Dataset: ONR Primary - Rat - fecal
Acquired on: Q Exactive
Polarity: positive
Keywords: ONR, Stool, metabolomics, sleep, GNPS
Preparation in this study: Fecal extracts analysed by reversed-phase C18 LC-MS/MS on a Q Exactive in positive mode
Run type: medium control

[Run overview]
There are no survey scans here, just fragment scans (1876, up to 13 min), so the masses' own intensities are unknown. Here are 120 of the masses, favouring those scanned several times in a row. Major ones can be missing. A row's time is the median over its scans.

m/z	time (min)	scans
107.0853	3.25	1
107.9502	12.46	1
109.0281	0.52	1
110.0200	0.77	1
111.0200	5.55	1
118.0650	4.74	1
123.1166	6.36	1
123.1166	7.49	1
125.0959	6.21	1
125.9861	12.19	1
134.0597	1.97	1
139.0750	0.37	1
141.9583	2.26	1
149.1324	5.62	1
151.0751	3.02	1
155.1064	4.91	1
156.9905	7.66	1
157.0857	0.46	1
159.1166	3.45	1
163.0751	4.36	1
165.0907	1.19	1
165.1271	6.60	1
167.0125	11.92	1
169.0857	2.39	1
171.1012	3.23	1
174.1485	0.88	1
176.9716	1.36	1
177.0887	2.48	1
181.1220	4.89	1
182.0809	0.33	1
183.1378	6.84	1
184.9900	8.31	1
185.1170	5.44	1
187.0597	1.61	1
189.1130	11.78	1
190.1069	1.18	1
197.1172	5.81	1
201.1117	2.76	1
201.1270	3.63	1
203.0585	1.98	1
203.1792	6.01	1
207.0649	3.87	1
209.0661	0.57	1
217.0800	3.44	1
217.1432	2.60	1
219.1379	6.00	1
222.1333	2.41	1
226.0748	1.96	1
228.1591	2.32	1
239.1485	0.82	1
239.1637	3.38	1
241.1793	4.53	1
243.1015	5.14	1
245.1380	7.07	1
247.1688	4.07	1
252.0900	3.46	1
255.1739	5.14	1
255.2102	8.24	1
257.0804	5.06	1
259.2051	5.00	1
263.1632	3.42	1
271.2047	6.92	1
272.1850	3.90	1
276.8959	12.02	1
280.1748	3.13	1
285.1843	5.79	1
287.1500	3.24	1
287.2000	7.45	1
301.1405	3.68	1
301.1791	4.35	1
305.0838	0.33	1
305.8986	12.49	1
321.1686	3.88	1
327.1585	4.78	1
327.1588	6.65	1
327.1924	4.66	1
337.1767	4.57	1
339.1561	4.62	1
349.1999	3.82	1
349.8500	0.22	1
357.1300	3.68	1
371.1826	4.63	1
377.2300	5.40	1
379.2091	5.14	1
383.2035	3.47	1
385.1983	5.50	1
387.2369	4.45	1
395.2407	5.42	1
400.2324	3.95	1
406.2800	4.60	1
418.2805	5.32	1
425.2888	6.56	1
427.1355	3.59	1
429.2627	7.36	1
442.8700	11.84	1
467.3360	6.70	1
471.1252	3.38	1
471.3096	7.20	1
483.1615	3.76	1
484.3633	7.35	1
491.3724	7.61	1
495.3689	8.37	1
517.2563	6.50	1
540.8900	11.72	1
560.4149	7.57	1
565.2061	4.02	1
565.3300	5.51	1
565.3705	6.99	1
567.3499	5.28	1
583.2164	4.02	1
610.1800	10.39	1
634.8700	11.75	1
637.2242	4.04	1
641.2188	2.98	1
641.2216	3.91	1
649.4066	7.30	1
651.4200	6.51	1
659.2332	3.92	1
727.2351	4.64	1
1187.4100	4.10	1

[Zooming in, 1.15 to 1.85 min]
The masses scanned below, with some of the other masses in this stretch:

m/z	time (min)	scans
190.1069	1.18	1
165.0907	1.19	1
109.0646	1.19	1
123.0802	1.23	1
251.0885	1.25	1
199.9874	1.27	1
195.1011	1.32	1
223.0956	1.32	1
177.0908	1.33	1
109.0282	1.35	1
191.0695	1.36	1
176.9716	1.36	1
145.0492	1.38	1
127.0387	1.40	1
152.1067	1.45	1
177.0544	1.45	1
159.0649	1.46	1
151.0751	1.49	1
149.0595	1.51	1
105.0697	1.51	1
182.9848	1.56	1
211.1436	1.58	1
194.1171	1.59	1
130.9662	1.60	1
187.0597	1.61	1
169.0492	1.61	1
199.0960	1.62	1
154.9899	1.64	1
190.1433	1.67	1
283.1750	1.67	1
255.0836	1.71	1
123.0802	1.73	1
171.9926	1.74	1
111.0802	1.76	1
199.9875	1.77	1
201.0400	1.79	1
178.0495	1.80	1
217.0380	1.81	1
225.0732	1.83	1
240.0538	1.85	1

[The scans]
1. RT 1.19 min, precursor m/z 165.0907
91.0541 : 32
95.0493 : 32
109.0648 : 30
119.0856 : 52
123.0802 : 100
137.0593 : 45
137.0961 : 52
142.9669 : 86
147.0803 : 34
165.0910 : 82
The ion is C10H13O2+.
Peak formulas, by exact mass:
  165.0910 = C10H13O2+ (precursor)
  147.0803 = C10H11O+ loss of H2O
  137.0961 = C9H13O+ loss of CO
  137.0593 = C8H9O2+ loss of C2H4
  123.0802 = C8H11O+ loss of C2H2O
  119.0856 = C9H11+ loss of CH2O2
  109.0648 = C7H9O+ loss of C3H4O
  95.0493 = C6H7O+ loss of C4H6O
  91.0541 = C7H7+ loss of C3H6O2

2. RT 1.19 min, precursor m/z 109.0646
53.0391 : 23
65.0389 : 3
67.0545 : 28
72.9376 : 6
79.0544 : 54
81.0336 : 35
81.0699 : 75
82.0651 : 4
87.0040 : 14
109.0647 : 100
The ion is C7H9O+.
Peak formulas, by exact mass:
  109.0647 = C7H9O+ (precursor)
  81.0699 = C6H9+ loss of CO
  81.0336 = C5H5O+ loss of C2H4
  79.0544 = C6H7+ loss of CH2O
  67.0545 = C5H7+ loss of C2H2O
  65.0389 = C5H5+ loss of C2H4O
  53.0391 = C4H5+ loss of C3H4O

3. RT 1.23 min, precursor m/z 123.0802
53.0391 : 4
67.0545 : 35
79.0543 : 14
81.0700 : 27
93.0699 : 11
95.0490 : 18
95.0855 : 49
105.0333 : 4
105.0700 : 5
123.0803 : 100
The ion is C8H11O+.
Peak formulas, by exact mass:
  123.0803 = C8H11O+ (precursor)
  105.0700 = C8H9+ loss of H2O
  95.0855 = C7H11+ loss of CO
  95.0490 = C6H7O+ loss of C2H4
  93.0699 = C7H9+ loss of CH2O
  81.0700 = C6H9+ loss of C2H2O
  79.0543 = C6H7+ loss of C2H4O
  67.0545 = C5H7+ loss of C3H4O
  53.0391 = C4H5+ loss of C4H6O

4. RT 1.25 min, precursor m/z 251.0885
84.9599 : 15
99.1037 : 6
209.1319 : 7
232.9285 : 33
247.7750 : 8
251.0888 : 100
Ion formula probably C11H16NaO5+. Another ion of the same compound would help confirm this.

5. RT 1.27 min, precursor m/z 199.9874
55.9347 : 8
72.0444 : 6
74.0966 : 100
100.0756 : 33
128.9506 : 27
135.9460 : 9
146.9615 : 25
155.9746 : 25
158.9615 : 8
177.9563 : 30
Likely inorganic or metal-containing ion. A better scan would help confirm this.

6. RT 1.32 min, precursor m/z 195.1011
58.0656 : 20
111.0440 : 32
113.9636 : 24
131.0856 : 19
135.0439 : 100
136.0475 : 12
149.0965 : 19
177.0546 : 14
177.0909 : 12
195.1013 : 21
The ion is C11H15O3+.
Peak formulas, by exact mass:
  195.1013 = C11H15O3+ (precursor)
  177.0909 = C11H13O2+ loss of H2O
  149.0965 = C10H13O+ loss of CH2O2
  135.0439 = C8H7O2+ loss of C3H8O
  131.0856 = C10H11+ loss of CH2O2 + H2O
  111.0440 = C6H7O2+ loss of C5H8O

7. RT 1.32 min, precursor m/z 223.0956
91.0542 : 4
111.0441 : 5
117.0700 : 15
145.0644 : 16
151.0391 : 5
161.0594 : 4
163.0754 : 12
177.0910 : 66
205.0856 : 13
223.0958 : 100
Likely formula C12H14O4 ([M+H]+, ion C12H15O4+).
Peak formulas, by exact mass:
  223.0958 = C12H15O4+ (precursor)
  205.0856 = C12H13O3+ loss of H2O
  177.0910 = C11H13O2+ loss of CH2O2
  163.0754 = C10H11O2+ loss of C2H4O2
  161.0594 = C10H9O2+ loss of C2H6O2
  151.0391 = C8H7O3+ loss of C4H8O
  145.0644 = C10H9O+ loss of C2H6O3
  117.0700 = C9H9+
  111.0441 = C6H7O2+
  91.0542 = C7H7+

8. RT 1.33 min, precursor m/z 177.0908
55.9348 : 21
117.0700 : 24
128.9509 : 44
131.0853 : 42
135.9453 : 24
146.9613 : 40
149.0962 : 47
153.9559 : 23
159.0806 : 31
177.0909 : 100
The ion is C11H13O2+.
Peak formulas, by exact mass:
  177.0909 = C11H13O2+ (precursor)
  159.0806 = C11H11O+ loss of H2O
  149.0962 = C10H13O+ loss of CO
  131.0853 = C10H11+ loss of CH2O2
  117.0700 = C9H9+ loss of C2H4O2

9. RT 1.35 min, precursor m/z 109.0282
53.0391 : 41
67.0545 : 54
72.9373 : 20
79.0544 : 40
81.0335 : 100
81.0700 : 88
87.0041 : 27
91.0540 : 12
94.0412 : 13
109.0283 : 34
[M+H-H2O]+ of C6H6O3; a weak lead is 5-Hydroxymethyl-2-furancarboxaldehyde, O=Cc1ccc(CO)o1 or something close to it.

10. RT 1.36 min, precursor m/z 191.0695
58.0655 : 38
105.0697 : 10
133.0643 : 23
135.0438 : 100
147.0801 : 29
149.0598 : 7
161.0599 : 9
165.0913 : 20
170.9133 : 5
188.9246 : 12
The ion is C11H11O3+.
Peak formulas, by exact mass:
  161.0599 = C10H9O2+ loss of CH2O
  149.0598 = C9H9O2+ loss of C2H2O
  147.0801 = C10H11O+ loss of CO2
  135.0438 = C8H7O2+ loss of C3H4O
  133.0643 = C9H9O+ loss of C2H2O2
  105.0697 = C8H9+ loss of C3H2O3

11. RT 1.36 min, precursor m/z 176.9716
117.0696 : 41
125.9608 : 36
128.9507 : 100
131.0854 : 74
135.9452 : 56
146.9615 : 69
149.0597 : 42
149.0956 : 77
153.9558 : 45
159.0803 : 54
Likely inorganic or metal-containing ion. A better scan would help confirm this.

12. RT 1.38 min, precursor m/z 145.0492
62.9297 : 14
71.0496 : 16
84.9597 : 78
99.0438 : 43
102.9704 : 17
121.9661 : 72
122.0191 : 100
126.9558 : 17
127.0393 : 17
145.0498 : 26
Ion formula probably C6H9O4+. Much of the strong signal is not assigned to this ion.

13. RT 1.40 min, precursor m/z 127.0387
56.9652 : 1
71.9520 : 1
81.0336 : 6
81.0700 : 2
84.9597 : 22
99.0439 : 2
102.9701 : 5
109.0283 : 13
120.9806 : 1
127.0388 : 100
The ion is C6H7O3+.

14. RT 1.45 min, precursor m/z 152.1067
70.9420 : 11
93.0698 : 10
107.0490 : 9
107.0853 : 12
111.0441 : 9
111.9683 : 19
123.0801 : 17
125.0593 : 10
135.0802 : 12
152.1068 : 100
Likely formula C9H13NO ([M+H]+, ion C9H14NO+).
Peak formulas, by exact mass:
  152.1068 = C9H14NO+ (precursor)
  135.0802 = C9H11O+ loss of NH3
  123.0801 = C8H11O+ loss of CH3N
  107.0853 = C8H11+ loss of CH3NO
  107.0490 = C7H7O+ loss of C2H7N
  93.0698 = C7H9+ loss of C2H5NO

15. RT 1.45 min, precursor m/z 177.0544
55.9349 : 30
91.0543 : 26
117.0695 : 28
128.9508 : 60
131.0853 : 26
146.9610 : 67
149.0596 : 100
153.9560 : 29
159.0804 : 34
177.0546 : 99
Ion formula probably C10H9O3+.

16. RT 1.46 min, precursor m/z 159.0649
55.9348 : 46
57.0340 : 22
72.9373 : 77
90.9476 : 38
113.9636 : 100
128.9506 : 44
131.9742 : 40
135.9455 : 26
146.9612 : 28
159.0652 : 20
Ion formula probably C7H11O4+. The call may need more than this one scan. Much of the strong signal is not assigned to this ion.

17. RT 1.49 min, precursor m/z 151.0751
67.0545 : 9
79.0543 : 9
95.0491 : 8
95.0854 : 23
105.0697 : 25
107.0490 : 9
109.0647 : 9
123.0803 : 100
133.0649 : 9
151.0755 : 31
The ion is C9H11O2+.
Chance of each structure for C9H12O3 [M+H-H2O]+:
  4-(cyclopenten-1-yl)-4-oxobutanoic acid, O=C(O)CCC(=O)C1=CCCC1 12%
  3-(4-oxocyclohex-2-en-1-yl)propanoic acid, O=C(O)CCC1C=CC(=O)CC1 8%
  something else 80%
Peak formulas, by exact mass:
  151.0755 = C9H11O2+ (precursor)
  133.0649 = C9H9O+ loss of H2O
  123.0803 = C8H11O+ loss of CO
  109.0647 = C7H9O+ loss of C2H2O
  107.0490 = C7H7O+ loss of C2H4O
  105.0697 = C8H9+ loss of CH2O2
  95.0854 = C7H11+ loss of C2O2
  95.0491 = C6H7O+ loss of C3H4O
  79.0543 = C6H7+ loss of C3H4O2
  67.0545 = C5H7+ loss of C4H4O2

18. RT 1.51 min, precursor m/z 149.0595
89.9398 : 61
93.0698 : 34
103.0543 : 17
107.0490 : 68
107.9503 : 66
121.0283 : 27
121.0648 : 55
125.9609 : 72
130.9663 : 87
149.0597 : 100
Ion formula probably C9H9O2+.

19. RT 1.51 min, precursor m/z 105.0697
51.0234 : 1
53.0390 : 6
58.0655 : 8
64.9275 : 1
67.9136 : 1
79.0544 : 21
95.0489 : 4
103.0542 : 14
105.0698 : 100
The ion is C8H9+.
Peak formulas, by exact mass:
  105.0698 = C8H9+ (precursor)
  79.0544 = C6H7+ loss of C2H2
  53.0390 = C4H5+ loss of C4H4

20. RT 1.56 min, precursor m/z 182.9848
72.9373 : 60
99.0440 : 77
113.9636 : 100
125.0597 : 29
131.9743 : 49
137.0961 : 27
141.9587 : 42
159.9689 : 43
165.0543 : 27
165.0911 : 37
Probably not a sample metabolite as such: iron adduct ion, FeC5H7N2O2+.

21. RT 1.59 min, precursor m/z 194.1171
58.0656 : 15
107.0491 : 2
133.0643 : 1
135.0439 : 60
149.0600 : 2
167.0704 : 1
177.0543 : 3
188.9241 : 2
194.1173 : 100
[M]+ of C11H16NO2; a weak lead is (4-carboxyphenyl)methyl-trimethylazanium, C[N+](C)(C)Cc1ccc(C(=O)O)cc1 or something close to it.
Chance of each structure for C11H16NO2 [M]+:
  (4-carboxyphenyl)methyl-trimethylazanium, C[N+](C)(C)Cc1ccc(C(=O)O)cc1 48%
  (3-carboxyphenyl)methyl-trimethylazanium, C[N+](C)(C)Cc1cccc(C(=O)O)c1 6%
  something else 46%
Peak formulas, by exact mass:
  194.1173 = C11H16NO2+ (precursor)
  135.0439 = C8H7O2+ loss of C3H9N
  58.0656 = C3H8N+

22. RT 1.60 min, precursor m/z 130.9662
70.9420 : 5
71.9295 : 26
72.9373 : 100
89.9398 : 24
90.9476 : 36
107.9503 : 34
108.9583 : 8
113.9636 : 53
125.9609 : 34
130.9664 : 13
Likely inorganic or metal-containing ion.

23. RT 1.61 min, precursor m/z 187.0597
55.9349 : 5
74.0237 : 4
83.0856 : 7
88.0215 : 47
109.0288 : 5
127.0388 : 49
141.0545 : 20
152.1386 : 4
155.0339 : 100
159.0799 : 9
Likely formula C8H10O5 ([M+H]+, ion C8H11O5+).
Chance of each structure for C8H10O5 [M+H]+:
  dimethyl (2Z,4E)-2-hydroxyhexa-2,4-dienedioate, COC(=O)C=CC=C(O)C(=O)OC 7%
  4R-Talactone B, COC(=O)CC1=C(O)C(=O)OC1C 3%
  something else 90%
Peak formulas, by exact mass:
  155.0339 = C7H7O4+ loss of CH4O
  141.0545 = C7H9O3+ loss of CH2O2
  127.0388 = C6H7O3+ loss of C2H4O2
  109.0288 = C6H5O2+ loss of C2H6O3

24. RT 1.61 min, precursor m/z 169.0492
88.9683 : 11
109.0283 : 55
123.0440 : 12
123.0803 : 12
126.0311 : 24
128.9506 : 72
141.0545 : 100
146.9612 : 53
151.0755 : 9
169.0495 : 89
Likely formula C8H8O4 ([M+H]+, ion C8H9O4+).
Chance of each structure for C8H8O4 [M+H]+:
  2,5-Dimethoxy-1,4-benzoquinone, COC1=CC(=O)C(OC)=CC1=O 8%
  2,6-Dimethoxyquinone, COC1=CC(=O)C=C(OC)C1=O 7%
  4,5-dimethoxycyclohexa-3,5-diene-1,2-dione, COC1=CC(=O)C(=O)C=C1OC 6%
  3,5-dimethoxycyclohexa-3,5-diene-1,2-dione, COC1=CC(=O)C(=O)C(OC)=C1 4%
  something else 75%
Peak formulas, by exact mass:
  169.0495 = C8H9O4+ (precursor)
  141.0545 = C7H9O3+ loss of CO
  126.0311 = C6H6O3+•
  123.0440 = C7H7O2+ loss of CH2O2
  109.0283 = C6H5O2+ loss of C2H4O2

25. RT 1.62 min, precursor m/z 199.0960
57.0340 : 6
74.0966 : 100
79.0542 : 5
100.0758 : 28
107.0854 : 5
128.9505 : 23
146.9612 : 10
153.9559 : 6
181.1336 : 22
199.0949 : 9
Ion formula probably C10H15O4+. A better scan would help confirm this. Much of the strong signal is not assigned to this ion.

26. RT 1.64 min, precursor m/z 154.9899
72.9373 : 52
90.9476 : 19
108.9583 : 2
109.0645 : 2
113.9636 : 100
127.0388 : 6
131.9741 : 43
Likely inorganic or metal-containing ion.

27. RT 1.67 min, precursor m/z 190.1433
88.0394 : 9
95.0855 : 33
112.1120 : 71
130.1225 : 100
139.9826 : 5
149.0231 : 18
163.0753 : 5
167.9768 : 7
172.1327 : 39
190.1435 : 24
Likely formula C9H19NO3 ([M+H]+, ion C9H20NO3+). Likely class: Carboxylic acids and derivatives.
Chance of each structure for C9H19NO3 [M+H]+:
  CCCCCC(O)C(N)CC(=O)O (in silico) 19%
  CCCCC(O)CC(N)CC(=O)O (in silico) 3%
  something else 78%
Peak formulas, by exact mass:
  190.1435 = C9H20NO3+ (precursor)
  172.1327 = C9H18NO2+ loss of H2O
  130.1225 = C7H16NO+ loss of C2H4O2
  112.1120 = C7H14N+ loss of C2H6O3
  95.0855 = C7H11+
  88.0394 = C3H6NO2+

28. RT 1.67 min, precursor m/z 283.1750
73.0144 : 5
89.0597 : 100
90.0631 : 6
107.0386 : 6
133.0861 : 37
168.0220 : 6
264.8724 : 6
Likely Hexaethylene glycol, OCCOCCOCCOCCOCCOCCO (C12H26O7, [M+H]+).
Chance of each structure for C12H26O7 [M+H]+:
  Hexaethylene glycol, OCCOCCOCCOCCOCCOCCO 81%
  something else 19%
Peak formulas, by exact mass:
  133.0861 = C6H13O3+ (piece *CCOCCOCCO)
  89.0597 = C4H9O2+ (piece *CCOCCO)

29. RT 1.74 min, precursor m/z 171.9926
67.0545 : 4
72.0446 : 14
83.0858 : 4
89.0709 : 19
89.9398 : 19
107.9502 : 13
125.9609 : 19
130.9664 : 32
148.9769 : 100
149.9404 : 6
Likely inorganic or metal-containing ion.

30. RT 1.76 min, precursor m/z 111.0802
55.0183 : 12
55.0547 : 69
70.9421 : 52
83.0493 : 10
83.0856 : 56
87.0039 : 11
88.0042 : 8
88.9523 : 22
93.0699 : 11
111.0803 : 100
The ion is C7H11O+.
Peak formulas, by exact mass:
  111.0803 = C7H11O+ (precursor)
  93.0699 = C7H9+ loss of H2O
  83.0856 = C6H11+ loss of CO
  83.0493 = C5H7O+ loss of C2H4
  55.0547 = C4H7+ loss of C3H4O
  55.0183 = C3H3O+ loss of C4H8

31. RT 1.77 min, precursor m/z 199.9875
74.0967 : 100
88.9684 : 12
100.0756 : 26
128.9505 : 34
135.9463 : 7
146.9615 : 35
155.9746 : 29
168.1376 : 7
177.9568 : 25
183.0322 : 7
Likely inorganic or metal-containing ion.

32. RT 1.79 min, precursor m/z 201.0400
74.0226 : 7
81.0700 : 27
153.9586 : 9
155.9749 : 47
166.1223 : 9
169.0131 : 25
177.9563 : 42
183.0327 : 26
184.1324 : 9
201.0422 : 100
Neutral losses: CH4O to 169.0131. No formula scored well. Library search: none.

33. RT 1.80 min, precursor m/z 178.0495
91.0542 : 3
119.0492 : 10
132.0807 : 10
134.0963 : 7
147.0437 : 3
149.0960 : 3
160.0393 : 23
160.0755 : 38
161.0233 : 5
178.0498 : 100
Likely formula C9H7NO3 ([M+H]+, ion C9H8NO3+).

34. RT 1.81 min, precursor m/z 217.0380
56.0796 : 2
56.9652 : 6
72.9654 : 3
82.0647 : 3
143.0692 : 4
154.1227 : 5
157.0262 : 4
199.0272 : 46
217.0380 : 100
Likely metal adduct ion.

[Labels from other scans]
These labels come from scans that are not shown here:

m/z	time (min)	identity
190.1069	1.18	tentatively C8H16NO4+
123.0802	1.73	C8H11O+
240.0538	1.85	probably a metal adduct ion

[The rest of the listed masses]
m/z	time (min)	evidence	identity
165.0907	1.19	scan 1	C10H13O2+
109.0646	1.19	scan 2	C7H9O+
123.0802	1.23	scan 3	C8H11O+
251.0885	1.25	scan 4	tentatively C11H16NaO5+
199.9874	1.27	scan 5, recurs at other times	probably an inorganic or metal-containing ion (perhaps background, or a peak's tail)
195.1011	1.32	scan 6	C11H15O3+
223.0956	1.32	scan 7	probably C12H14O4 [M+H]+
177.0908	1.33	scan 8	C11H13O2+
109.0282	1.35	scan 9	tentatively 5-Hydroxymethyl-2-furancarboxaldehyde or an isomer, C6H6O3 [M+H-H2O]+
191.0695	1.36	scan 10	C11H11O3+
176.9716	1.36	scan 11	probably an inorganic or metal-containing ion
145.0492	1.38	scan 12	tentatively C6H9O4+ (the spectrum may be mixed)
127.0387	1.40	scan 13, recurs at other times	probably C6H7O3+ (perhaps background, or a peak's tail)
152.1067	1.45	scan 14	probably C9H13NO [M+H]+
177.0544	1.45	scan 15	tentatively C10H9O3+
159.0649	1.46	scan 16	tentatively C7H11O4+ (the spectrum may be mixed)
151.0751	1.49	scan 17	C9H11O2+
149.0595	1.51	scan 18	tentatively C9H9O2+
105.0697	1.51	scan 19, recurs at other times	C8H9+ (perhaps background, or a peak's tail)
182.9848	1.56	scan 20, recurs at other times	probably an iron adduct ion (perhaps background, or a peak's tail)
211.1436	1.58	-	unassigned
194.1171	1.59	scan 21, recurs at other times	tentatively (4-carboxyphenyl)methyl-trimethylazanium or an isomer, C11H16NO2 [M]+, usually a lab contaminant (perhaps background, or a peak's tail)
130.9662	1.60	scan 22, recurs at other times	probably an inorganic or metal-containing ion (perhaps background, or a peak's tail)
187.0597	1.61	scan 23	probably C8H10O5 [M+H]+
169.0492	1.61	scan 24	probably C8H8O4 [M+H]+
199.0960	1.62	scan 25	tentatively C10H15O4+ (the spectrum may be mixed)
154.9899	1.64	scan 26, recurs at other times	probably an inorganic or metal-containing ion (perhaps background, or a peak's tail)
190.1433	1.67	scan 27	probably C9H19NO3 [M+H]+
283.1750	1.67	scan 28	likely Hexaethylene glycol, C12H26O7 [M+H]+, usually a lab contaminant
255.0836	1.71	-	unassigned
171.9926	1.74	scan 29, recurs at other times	probably an inorganic or metal-containing ion (perhaps background, or a peak's tail)
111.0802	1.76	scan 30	C7H11O+
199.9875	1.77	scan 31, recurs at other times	probably an inorganic or metal-containing ion (perhaps background, or a peak's tail)
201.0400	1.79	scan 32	unassigned
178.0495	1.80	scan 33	probably C9H7NO3 [M+H]+
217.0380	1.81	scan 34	probably a metal adduct ion
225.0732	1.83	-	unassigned